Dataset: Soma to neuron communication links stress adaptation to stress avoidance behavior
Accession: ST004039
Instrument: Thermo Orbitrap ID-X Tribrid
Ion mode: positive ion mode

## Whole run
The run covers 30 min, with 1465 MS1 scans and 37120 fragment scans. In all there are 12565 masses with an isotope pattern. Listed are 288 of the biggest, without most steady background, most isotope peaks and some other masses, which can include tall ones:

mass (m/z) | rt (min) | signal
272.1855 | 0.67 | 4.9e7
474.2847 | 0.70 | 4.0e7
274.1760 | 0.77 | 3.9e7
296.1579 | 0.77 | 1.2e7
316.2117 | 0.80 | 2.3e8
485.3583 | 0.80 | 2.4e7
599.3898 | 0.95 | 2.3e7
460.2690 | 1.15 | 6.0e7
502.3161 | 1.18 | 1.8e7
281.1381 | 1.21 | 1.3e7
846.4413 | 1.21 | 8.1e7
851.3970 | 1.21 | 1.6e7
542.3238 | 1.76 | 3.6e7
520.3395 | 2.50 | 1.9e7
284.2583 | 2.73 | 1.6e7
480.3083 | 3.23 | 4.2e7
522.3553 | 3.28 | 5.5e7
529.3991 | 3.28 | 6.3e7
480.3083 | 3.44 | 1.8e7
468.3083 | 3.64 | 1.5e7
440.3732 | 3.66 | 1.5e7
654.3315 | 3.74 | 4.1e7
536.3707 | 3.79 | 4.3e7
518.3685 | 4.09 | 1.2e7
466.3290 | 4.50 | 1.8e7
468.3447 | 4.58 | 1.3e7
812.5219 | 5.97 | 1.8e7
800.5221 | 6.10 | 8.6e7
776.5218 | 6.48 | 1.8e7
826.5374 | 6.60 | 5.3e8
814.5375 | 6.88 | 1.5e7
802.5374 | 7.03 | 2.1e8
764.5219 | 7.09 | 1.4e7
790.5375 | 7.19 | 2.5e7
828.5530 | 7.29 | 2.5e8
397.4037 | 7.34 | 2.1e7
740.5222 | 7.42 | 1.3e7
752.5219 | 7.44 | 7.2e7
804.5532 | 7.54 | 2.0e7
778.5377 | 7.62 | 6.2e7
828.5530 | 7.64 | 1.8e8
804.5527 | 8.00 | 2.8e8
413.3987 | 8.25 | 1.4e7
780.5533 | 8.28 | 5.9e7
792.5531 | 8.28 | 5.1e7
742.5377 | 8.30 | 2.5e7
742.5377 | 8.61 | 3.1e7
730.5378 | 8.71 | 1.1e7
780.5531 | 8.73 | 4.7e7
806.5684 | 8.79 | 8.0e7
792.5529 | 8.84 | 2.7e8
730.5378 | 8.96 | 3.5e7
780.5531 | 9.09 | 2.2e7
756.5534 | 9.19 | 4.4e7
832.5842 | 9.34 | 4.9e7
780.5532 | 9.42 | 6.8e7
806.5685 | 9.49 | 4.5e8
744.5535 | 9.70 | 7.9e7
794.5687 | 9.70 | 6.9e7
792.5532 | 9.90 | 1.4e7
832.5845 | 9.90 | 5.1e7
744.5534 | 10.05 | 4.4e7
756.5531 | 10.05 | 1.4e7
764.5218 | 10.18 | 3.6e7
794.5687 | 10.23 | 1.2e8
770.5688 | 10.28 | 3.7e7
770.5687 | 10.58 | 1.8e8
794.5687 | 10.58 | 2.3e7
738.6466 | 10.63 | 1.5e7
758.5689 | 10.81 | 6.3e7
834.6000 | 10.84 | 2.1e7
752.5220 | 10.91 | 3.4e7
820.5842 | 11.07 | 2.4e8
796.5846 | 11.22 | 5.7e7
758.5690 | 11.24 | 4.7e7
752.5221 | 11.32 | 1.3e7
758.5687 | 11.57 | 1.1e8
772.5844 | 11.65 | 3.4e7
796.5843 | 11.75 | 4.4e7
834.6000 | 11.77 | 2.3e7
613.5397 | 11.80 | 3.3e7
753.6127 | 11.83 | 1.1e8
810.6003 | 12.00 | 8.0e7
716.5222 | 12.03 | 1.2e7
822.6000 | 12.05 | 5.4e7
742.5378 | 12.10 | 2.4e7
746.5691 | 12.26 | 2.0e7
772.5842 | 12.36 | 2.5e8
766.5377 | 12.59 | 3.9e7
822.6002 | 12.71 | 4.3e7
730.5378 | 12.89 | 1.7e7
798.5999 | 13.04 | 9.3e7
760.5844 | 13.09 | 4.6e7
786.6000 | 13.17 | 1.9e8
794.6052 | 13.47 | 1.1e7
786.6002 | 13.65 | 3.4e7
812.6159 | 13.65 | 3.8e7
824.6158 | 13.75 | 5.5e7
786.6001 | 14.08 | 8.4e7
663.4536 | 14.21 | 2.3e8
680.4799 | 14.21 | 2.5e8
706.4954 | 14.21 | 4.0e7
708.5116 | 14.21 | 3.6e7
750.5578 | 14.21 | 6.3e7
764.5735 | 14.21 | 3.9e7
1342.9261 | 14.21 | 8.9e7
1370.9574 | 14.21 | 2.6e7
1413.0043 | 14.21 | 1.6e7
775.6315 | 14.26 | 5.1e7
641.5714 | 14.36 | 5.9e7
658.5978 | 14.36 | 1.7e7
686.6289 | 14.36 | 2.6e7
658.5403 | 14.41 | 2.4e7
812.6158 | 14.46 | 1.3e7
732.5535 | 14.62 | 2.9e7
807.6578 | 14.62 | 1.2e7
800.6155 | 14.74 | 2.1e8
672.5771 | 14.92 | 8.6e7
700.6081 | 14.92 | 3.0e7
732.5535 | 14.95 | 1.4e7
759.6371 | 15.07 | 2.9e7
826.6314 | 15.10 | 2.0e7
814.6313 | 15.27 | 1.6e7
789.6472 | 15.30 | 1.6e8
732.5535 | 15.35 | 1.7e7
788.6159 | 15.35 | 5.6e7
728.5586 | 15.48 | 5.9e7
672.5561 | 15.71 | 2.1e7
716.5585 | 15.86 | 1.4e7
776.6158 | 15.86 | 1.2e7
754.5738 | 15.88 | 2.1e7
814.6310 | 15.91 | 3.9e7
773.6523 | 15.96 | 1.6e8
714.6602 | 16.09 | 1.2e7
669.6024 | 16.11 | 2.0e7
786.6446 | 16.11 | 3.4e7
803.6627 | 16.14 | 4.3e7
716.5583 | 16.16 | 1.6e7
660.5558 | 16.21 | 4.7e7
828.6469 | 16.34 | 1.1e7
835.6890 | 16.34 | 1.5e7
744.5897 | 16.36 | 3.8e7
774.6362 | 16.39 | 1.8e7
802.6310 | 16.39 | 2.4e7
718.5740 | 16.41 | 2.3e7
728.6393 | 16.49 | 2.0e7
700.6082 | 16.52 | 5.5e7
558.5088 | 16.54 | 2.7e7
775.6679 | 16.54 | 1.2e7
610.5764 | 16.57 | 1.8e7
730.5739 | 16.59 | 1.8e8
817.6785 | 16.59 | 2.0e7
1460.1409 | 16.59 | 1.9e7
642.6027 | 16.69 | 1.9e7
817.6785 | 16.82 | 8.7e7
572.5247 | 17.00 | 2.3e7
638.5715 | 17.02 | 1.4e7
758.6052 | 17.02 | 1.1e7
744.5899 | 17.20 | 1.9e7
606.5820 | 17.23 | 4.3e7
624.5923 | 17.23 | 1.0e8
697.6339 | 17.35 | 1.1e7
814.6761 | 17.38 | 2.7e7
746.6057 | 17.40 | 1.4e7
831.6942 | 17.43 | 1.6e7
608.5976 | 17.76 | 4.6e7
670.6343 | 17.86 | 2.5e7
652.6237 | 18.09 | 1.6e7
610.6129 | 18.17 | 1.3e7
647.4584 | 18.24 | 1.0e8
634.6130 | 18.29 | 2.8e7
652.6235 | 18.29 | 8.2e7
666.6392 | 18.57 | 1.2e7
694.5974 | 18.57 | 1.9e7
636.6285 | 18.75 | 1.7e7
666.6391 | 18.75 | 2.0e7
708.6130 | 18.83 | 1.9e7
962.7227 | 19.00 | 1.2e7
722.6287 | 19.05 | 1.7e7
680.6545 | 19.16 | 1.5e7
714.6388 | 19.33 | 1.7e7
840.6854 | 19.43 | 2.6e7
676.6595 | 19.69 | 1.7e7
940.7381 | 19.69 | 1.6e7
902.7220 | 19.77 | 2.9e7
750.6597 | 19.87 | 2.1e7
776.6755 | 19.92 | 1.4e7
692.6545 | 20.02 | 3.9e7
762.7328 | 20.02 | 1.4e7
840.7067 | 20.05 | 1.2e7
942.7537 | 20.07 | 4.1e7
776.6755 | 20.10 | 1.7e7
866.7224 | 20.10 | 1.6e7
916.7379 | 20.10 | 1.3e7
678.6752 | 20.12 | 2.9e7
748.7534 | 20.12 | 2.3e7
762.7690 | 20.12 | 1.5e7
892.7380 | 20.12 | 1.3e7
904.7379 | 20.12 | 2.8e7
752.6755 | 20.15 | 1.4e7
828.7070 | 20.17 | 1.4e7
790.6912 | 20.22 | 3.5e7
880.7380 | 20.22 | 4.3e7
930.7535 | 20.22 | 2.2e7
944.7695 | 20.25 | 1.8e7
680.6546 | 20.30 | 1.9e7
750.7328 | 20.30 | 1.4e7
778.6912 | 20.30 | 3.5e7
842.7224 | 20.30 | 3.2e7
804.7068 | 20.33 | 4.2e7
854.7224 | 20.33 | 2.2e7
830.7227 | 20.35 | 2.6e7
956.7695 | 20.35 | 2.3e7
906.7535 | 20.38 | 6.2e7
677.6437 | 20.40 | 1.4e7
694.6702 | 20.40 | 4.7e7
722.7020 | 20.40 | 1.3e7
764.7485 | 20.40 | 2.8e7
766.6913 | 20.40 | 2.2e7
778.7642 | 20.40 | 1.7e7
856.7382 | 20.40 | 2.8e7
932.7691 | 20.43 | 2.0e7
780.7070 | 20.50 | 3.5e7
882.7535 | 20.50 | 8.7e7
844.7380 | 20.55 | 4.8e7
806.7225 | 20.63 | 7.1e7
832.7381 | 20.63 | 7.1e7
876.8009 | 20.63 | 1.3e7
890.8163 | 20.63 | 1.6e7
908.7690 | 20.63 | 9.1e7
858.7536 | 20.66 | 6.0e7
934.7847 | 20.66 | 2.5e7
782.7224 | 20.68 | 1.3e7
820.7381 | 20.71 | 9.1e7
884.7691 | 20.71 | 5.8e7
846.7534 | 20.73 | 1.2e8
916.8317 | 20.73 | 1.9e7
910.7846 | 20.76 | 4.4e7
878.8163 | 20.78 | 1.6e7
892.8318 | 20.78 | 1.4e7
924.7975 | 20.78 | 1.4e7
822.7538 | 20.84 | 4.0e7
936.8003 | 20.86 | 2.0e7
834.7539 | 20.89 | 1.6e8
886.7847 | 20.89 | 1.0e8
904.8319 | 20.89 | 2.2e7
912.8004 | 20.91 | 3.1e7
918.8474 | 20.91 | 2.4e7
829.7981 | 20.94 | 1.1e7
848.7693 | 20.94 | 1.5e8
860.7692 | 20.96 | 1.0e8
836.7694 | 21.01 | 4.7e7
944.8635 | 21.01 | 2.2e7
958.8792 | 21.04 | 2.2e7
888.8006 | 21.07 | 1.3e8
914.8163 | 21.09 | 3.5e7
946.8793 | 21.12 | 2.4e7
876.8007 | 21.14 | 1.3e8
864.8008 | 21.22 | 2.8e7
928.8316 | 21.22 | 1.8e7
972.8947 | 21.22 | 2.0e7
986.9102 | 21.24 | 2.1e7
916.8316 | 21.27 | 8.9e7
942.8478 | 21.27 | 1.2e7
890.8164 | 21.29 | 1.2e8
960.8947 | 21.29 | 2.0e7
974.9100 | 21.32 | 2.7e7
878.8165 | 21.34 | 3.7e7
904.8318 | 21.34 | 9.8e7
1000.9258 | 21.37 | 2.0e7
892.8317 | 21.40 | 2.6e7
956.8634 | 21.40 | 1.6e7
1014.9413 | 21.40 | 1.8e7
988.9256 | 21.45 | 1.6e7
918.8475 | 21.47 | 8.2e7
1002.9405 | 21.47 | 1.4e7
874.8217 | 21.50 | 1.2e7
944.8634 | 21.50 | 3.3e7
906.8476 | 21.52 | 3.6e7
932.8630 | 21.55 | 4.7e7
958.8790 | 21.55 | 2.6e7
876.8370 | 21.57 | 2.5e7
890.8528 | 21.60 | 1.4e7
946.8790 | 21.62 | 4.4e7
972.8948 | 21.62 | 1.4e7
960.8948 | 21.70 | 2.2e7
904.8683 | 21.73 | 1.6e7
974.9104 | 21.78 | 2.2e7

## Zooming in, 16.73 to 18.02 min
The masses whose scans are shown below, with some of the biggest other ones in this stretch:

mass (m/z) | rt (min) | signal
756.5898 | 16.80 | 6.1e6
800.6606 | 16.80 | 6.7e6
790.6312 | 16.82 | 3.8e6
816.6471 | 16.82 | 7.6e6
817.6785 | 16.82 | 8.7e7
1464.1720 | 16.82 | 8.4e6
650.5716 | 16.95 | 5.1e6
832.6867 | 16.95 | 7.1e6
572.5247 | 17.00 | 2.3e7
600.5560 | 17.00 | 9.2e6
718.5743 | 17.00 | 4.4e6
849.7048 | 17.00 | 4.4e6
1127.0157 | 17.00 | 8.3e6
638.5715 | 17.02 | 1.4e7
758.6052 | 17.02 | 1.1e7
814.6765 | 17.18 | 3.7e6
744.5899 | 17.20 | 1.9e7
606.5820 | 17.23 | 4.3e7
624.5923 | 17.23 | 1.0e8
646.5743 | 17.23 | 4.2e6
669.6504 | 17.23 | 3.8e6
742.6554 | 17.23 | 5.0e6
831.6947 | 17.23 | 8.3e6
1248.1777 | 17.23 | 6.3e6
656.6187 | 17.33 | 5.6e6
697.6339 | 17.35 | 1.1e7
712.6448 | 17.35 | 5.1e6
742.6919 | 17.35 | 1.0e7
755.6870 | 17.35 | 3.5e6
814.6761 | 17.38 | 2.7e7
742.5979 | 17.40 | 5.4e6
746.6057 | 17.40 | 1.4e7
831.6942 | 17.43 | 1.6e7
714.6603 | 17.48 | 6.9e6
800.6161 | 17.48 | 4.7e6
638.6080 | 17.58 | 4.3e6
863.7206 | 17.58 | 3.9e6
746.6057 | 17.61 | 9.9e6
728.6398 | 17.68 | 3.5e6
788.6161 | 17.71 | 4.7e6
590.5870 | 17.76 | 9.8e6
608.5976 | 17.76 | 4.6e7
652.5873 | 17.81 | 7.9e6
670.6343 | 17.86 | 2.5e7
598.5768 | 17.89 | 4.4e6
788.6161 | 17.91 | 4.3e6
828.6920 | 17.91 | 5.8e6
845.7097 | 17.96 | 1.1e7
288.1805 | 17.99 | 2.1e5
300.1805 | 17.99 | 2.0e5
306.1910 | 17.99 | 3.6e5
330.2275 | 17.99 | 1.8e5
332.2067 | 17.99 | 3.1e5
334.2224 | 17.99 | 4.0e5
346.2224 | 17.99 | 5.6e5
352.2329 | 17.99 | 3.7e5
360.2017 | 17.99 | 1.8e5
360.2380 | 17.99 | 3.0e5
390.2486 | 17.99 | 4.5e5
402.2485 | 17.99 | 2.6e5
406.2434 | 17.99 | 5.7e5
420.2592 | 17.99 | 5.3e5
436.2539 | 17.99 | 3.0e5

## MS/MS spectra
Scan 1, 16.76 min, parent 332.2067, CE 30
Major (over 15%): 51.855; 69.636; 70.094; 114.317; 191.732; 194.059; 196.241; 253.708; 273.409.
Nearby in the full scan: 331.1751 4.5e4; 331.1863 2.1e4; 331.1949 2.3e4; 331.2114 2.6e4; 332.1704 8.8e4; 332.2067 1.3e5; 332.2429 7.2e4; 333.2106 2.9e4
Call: Tentative composition C16H30NO6+. A better scan would help confirm this. Some main peaks are unassigned, so the spectrum may be mixed. The spectrum may be mixed.

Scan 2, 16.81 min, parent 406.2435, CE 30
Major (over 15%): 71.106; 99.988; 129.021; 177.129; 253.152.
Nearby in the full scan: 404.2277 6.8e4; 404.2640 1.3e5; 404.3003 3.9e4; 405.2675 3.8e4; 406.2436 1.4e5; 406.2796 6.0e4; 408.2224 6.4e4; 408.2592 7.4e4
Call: Tentative composition C19H36NO8+. A better scan would help confirm this. Some main peaks are unassigned, so the spectrum may be mixed.

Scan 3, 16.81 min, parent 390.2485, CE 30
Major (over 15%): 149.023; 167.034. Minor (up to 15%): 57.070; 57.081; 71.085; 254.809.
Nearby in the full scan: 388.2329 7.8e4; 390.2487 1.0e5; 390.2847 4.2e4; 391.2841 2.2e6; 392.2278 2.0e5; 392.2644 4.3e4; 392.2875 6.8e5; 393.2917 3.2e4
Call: Low-mass fragments fit 71.085 C5H11+, 57.070 C4H9+.

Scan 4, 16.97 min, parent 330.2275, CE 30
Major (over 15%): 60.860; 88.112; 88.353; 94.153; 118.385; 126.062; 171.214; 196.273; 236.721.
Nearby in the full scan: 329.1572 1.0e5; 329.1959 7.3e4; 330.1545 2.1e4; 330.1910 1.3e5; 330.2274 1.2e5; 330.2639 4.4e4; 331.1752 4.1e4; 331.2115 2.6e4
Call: Tentative composition C17H32NO5+. Some main peaks are unassigned, so the spectrum may be mixed. The spectrum may be mixed.

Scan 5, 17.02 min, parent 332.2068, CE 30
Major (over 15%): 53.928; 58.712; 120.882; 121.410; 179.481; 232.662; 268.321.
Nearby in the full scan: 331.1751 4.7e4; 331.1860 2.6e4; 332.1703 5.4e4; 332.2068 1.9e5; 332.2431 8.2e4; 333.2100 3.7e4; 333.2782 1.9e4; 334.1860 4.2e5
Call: Tentative composition C16H30NO6+. A better scan would help confirm this. Some main peaks are unassigned, so the spectrum may be mixed.

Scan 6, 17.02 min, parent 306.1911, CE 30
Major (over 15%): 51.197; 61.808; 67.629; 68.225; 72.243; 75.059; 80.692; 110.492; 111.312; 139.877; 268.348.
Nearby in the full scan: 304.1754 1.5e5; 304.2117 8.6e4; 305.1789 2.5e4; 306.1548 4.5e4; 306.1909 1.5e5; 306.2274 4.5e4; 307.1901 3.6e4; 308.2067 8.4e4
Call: Tentative composition C14H28NO6+. This ion alone may not settle the call. Some main peaks are unassigned, so the spectrum may be mixed.

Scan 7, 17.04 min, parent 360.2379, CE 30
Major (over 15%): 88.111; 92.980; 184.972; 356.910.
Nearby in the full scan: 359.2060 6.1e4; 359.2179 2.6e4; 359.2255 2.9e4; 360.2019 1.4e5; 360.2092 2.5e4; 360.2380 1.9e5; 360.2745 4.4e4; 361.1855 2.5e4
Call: Tentative composition C18H34NO6+. A better scan would help confirm this. Some main peaks are unassigned, so the spectrum may be mixed. The spectrum may be mixed.

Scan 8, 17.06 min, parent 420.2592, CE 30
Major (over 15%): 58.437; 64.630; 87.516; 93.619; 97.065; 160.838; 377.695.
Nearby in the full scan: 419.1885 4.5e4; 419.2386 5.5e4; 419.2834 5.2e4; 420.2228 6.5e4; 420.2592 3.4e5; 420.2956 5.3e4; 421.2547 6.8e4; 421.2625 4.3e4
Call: Tentative composition C20H38NO8+. A better scan would help confirm this. Some main peaks are unassigned, so the spectrum may be mixed.

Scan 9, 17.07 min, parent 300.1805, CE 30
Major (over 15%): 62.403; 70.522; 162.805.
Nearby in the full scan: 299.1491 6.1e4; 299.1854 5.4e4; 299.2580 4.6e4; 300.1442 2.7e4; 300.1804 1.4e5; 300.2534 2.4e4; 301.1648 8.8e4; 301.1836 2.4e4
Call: Tentative composition C15H26NO5+. This ion alone may not settle the call. Some main peaks are unassigned, so the spectrum may be mixed.

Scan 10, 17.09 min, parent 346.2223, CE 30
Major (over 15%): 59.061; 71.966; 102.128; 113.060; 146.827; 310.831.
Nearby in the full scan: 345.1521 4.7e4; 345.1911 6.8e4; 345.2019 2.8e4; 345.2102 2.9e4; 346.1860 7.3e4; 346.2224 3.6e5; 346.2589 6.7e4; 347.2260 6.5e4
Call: Tentative composition C17H32NO6+. Some main peaks are unassigned, so the spectrum may be mixed.

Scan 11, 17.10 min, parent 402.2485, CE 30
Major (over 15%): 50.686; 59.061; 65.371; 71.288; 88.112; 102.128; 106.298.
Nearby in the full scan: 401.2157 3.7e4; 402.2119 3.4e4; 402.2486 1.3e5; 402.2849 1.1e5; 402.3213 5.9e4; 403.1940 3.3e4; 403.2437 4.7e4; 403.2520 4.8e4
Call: Tentative composition C20H36NO7+. This ion alone may not settle the call. Some main peaks are unassigned, so the spectrum may be mixed. The spectrum may be mixed.

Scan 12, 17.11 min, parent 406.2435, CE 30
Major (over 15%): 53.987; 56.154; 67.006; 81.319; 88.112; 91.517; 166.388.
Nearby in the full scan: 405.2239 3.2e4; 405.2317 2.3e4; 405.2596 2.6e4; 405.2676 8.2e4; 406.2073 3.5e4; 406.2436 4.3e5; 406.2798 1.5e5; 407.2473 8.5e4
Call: Tentative composition C19H36NO8+. A better scan would help confirm this. Some main peaks are unassigned, so the spectrum may be mixed.

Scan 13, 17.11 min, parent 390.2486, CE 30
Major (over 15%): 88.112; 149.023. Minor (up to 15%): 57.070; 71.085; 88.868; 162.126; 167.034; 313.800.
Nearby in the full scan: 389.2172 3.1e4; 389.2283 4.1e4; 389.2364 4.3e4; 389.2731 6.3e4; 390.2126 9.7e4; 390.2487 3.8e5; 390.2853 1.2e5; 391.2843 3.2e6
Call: Low-mass fragments fit 88.112 C5H14N+, 71.085 C5H11+, 57.070 C4H9+.

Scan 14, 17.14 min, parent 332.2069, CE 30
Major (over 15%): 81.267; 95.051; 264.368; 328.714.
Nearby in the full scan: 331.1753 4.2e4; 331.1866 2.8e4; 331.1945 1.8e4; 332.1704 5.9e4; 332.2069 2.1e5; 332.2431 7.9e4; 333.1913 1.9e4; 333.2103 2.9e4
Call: Tentative composition C16H30NO6+. A better scan would help confirm this. Some main peaks are unassigned, so the spectrum may be mixed.

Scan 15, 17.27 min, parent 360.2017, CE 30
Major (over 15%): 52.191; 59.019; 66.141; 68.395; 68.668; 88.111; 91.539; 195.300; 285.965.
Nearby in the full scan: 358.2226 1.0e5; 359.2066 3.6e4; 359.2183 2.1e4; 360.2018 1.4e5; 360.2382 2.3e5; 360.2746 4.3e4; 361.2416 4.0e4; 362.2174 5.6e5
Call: Tentative composition C17H30NO7+. This ion alone may not settle the call. Some main peaks are unassigned, so the spectrum may be mixed. The spectrum may be mixed.

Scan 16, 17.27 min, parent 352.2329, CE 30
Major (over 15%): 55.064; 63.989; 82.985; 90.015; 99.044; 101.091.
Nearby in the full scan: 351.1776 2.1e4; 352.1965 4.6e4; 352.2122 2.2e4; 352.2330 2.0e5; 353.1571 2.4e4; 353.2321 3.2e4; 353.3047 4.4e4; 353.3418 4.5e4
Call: Tentative composition C16H34NO7+. This ion alone may not settle the call. Some main peaks are unassigned, so the spectrum may be mixed.

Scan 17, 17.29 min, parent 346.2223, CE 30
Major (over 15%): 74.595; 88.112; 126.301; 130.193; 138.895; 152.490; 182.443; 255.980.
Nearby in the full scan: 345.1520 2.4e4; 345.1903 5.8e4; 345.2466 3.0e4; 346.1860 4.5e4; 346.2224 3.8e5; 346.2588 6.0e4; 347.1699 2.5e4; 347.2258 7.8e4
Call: Tentative composition C17H32NO6+. Some main peaks are unassigned, so the spectrum may be mixed.

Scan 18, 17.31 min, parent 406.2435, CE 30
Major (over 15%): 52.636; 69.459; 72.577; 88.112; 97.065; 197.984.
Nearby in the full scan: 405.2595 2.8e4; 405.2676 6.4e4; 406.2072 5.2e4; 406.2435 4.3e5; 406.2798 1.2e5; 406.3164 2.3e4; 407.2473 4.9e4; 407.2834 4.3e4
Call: Tentative composition C19H36NO8+. A better scan would help confirm this. Some main peaks are unassigned, so the spectrum may be mixed.

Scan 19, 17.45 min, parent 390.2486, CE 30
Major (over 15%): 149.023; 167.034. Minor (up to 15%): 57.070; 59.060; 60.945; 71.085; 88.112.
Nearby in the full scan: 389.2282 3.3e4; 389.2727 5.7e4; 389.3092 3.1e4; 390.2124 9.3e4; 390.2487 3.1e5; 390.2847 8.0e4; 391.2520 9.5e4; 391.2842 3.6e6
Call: Low-mass fragments fit 88.112 C5H14N+, 71.085 C5H11+, 59.060 C2H7N2+, 57.070 C4H9+.

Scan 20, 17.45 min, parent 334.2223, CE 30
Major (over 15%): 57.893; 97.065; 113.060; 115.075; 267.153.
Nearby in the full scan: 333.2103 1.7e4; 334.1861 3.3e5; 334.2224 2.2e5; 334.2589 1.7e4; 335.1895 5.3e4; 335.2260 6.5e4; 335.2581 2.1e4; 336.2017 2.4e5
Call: Tentative composition C16H32NO6+. The spectrum may be mixed.
Annotated peaks:
115.075 C6H11O2+
113.060 C6H9O2+
97.065 C6H9O+

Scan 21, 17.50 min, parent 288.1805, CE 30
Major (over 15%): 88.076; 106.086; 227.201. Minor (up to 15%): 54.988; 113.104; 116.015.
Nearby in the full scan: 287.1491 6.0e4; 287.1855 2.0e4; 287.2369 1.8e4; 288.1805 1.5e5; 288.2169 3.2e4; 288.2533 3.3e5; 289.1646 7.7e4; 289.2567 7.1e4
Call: Formula candidates: C14H26NO5+ 0.60. If C14H26NO5+: fragment formulas: 106.086 C4H12NO2+, 88.076 C4H10NO+. The spectrum may be mixed.

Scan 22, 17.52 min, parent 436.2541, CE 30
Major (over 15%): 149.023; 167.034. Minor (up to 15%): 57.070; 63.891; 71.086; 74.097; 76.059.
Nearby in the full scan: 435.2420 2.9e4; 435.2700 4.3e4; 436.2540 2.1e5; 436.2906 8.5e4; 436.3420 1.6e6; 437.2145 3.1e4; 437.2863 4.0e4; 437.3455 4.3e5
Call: Low-mass fragments fit 74.097 C4H12N+, 71.086 C5H11+, 57.070 C4H9+. The spectrum may be mixed.

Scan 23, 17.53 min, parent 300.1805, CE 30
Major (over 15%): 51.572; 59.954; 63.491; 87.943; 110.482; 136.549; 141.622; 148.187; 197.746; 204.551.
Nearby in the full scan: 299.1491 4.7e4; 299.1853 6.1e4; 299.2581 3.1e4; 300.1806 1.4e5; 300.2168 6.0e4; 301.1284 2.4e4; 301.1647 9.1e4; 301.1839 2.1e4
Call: Tentative composition C15H26NO5+. Some main peaks are unassigned, so the spectrum may be mixed. The spectrum may be mixed.

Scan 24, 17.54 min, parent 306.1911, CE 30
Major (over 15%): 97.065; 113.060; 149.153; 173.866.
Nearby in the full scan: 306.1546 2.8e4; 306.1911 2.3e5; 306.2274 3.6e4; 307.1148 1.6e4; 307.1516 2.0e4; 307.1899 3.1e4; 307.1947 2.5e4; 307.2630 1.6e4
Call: Tentative composition C14H28NO6+.
Annotated peaks:
113.060 C6H9O2+ loss of C8H19NO4
97.065 C6H9O+

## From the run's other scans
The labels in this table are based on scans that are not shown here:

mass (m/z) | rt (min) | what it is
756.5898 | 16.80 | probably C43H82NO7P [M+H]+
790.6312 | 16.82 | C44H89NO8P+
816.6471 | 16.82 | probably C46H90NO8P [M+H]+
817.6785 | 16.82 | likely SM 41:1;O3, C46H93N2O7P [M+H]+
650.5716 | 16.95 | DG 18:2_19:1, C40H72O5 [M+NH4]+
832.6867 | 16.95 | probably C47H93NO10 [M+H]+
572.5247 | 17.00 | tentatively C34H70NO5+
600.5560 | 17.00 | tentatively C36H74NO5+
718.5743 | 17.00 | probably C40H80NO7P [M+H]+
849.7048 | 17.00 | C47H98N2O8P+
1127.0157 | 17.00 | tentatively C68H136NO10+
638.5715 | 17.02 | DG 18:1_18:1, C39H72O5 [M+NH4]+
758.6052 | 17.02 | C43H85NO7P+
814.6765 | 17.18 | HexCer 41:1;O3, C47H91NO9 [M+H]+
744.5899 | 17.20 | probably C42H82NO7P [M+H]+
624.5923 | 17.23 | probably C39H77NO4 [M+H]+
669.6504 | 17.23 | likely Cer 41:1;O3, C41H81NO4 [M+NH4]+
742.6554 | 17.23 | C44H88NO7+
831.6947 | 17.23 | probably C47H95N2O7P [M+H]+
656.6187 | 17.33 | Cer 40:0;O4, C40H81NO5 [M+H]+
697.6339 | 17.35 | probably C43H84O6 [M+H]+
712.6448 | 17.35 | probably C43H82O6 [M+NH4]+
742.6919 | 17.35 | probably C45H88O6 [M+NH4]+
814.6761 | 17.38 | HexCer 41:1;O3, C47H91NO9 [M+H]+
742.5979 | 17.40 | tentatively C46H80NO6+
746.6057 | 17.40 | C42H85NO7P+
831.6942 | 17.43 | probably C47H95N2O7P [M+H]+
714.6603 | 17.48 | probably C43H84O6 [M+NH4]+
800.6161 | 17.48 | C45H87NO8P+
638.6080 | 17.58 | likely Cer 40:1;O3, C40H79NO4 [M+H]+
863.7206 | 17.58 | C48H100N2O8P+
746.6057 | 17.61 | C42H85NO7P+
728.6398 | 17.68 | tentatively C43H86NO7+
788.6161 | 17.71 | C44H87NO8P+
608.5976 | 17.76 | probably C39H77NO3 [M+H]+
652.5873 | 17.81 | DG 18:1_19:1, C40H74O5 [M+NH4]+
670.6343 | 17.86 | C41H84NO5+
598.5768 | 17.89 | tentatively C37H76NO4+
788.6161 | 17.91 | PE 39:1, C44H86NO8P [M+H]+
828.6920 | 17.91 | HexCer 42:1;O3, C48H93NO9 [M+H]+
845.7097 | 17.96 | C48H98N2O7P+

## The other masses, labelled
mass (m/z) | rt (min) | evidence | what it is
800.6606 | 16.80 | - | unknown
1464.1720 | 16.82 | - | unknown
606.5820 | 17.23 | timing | probably [M+H-H2O]+ of the molecule that gives 624.5923 (C39H77NO4)
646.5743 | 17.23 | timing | probably [M+Na]+ of the molecule that gives 624.5923 (C39H77NO4)
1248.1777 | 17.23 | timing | probably [2M+H]+ of the molecule that gives 624.5923 (C39H77NO4)
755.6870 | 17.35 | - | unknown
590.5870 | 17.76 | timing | probably [M+H-H2O]+ of the molecule that gives 608.5976 (C39H77NO3)
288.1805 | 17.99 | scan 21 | unknown
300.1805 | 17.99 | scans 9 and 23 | tentatively C15H26NO5+ (the spectrum may be mixed)
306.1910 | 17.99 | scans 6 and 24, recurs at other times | tentatively C14H28NO6+ (the spectrum may be mixed) (perhaps background, or a peak's tail)
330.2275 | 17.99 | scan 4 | tentatively C17H32NO5+ (the spectrum may be mixed)
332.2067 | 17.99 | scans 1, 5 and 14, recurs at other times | tentatively C16H30NO6+ (the spectrum may be mixed) (perhaps background, or a peak's tail)
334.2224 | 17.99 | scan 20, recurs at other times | tentatively C16H32NO6+ (the spectrum may be mixed) (perhaps background, or a peak's tail)
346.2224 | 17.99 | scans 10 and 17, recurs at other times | tentatively C17H32NO6+ (the spectrum may be mixed) (perhaps background, or a peak's tail)
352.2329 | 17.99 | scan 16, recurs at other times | tentatively C16H34NO7+ (the spectrum may be mixed) (perhaps background, or a peak's tail)
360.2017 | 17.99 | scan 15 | tentatively C17H30NO7+ (the spectrum may be mixed)
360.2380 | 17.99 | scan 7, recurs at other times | tentatively C18H34NO6+ (the spectrum may be mixed) (perhaps background, or a peak's tail)
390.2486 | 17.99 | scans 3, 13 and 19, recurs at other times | unknown (perhaps background, or a peak's tail)
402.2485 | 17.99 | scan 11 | tentatively C20H36NO7+ (the spectrum may be mixed)
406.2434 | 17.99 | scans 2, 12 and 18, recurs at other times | tentatively C19H36NO8+ (the spectrum may be mixed) (perhaps background, or a peak's tail)
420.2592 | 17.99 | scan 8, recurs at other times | tentatively C20H38NO8+ (the spectrum may be mixed) (perhaps background, or a peak's tail)
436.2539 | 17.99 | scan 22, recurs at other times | unknown (perhaps background, or a peak's tail)

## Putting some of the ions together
- At 17.23 min, 4 masses probably come from one molecule, C39H77NO4: 624.5923 [M+H]+, 646.5743 [M+Na]+, 606.5820 [M+H-H2O]+ and 1248.1777 [2M+H]+.
- At 17.76 min, 2 masses probably come from one molecule, C39H77NO3: 608.5976 [M+H]+ and 590.5870 [M+H-H2O]+.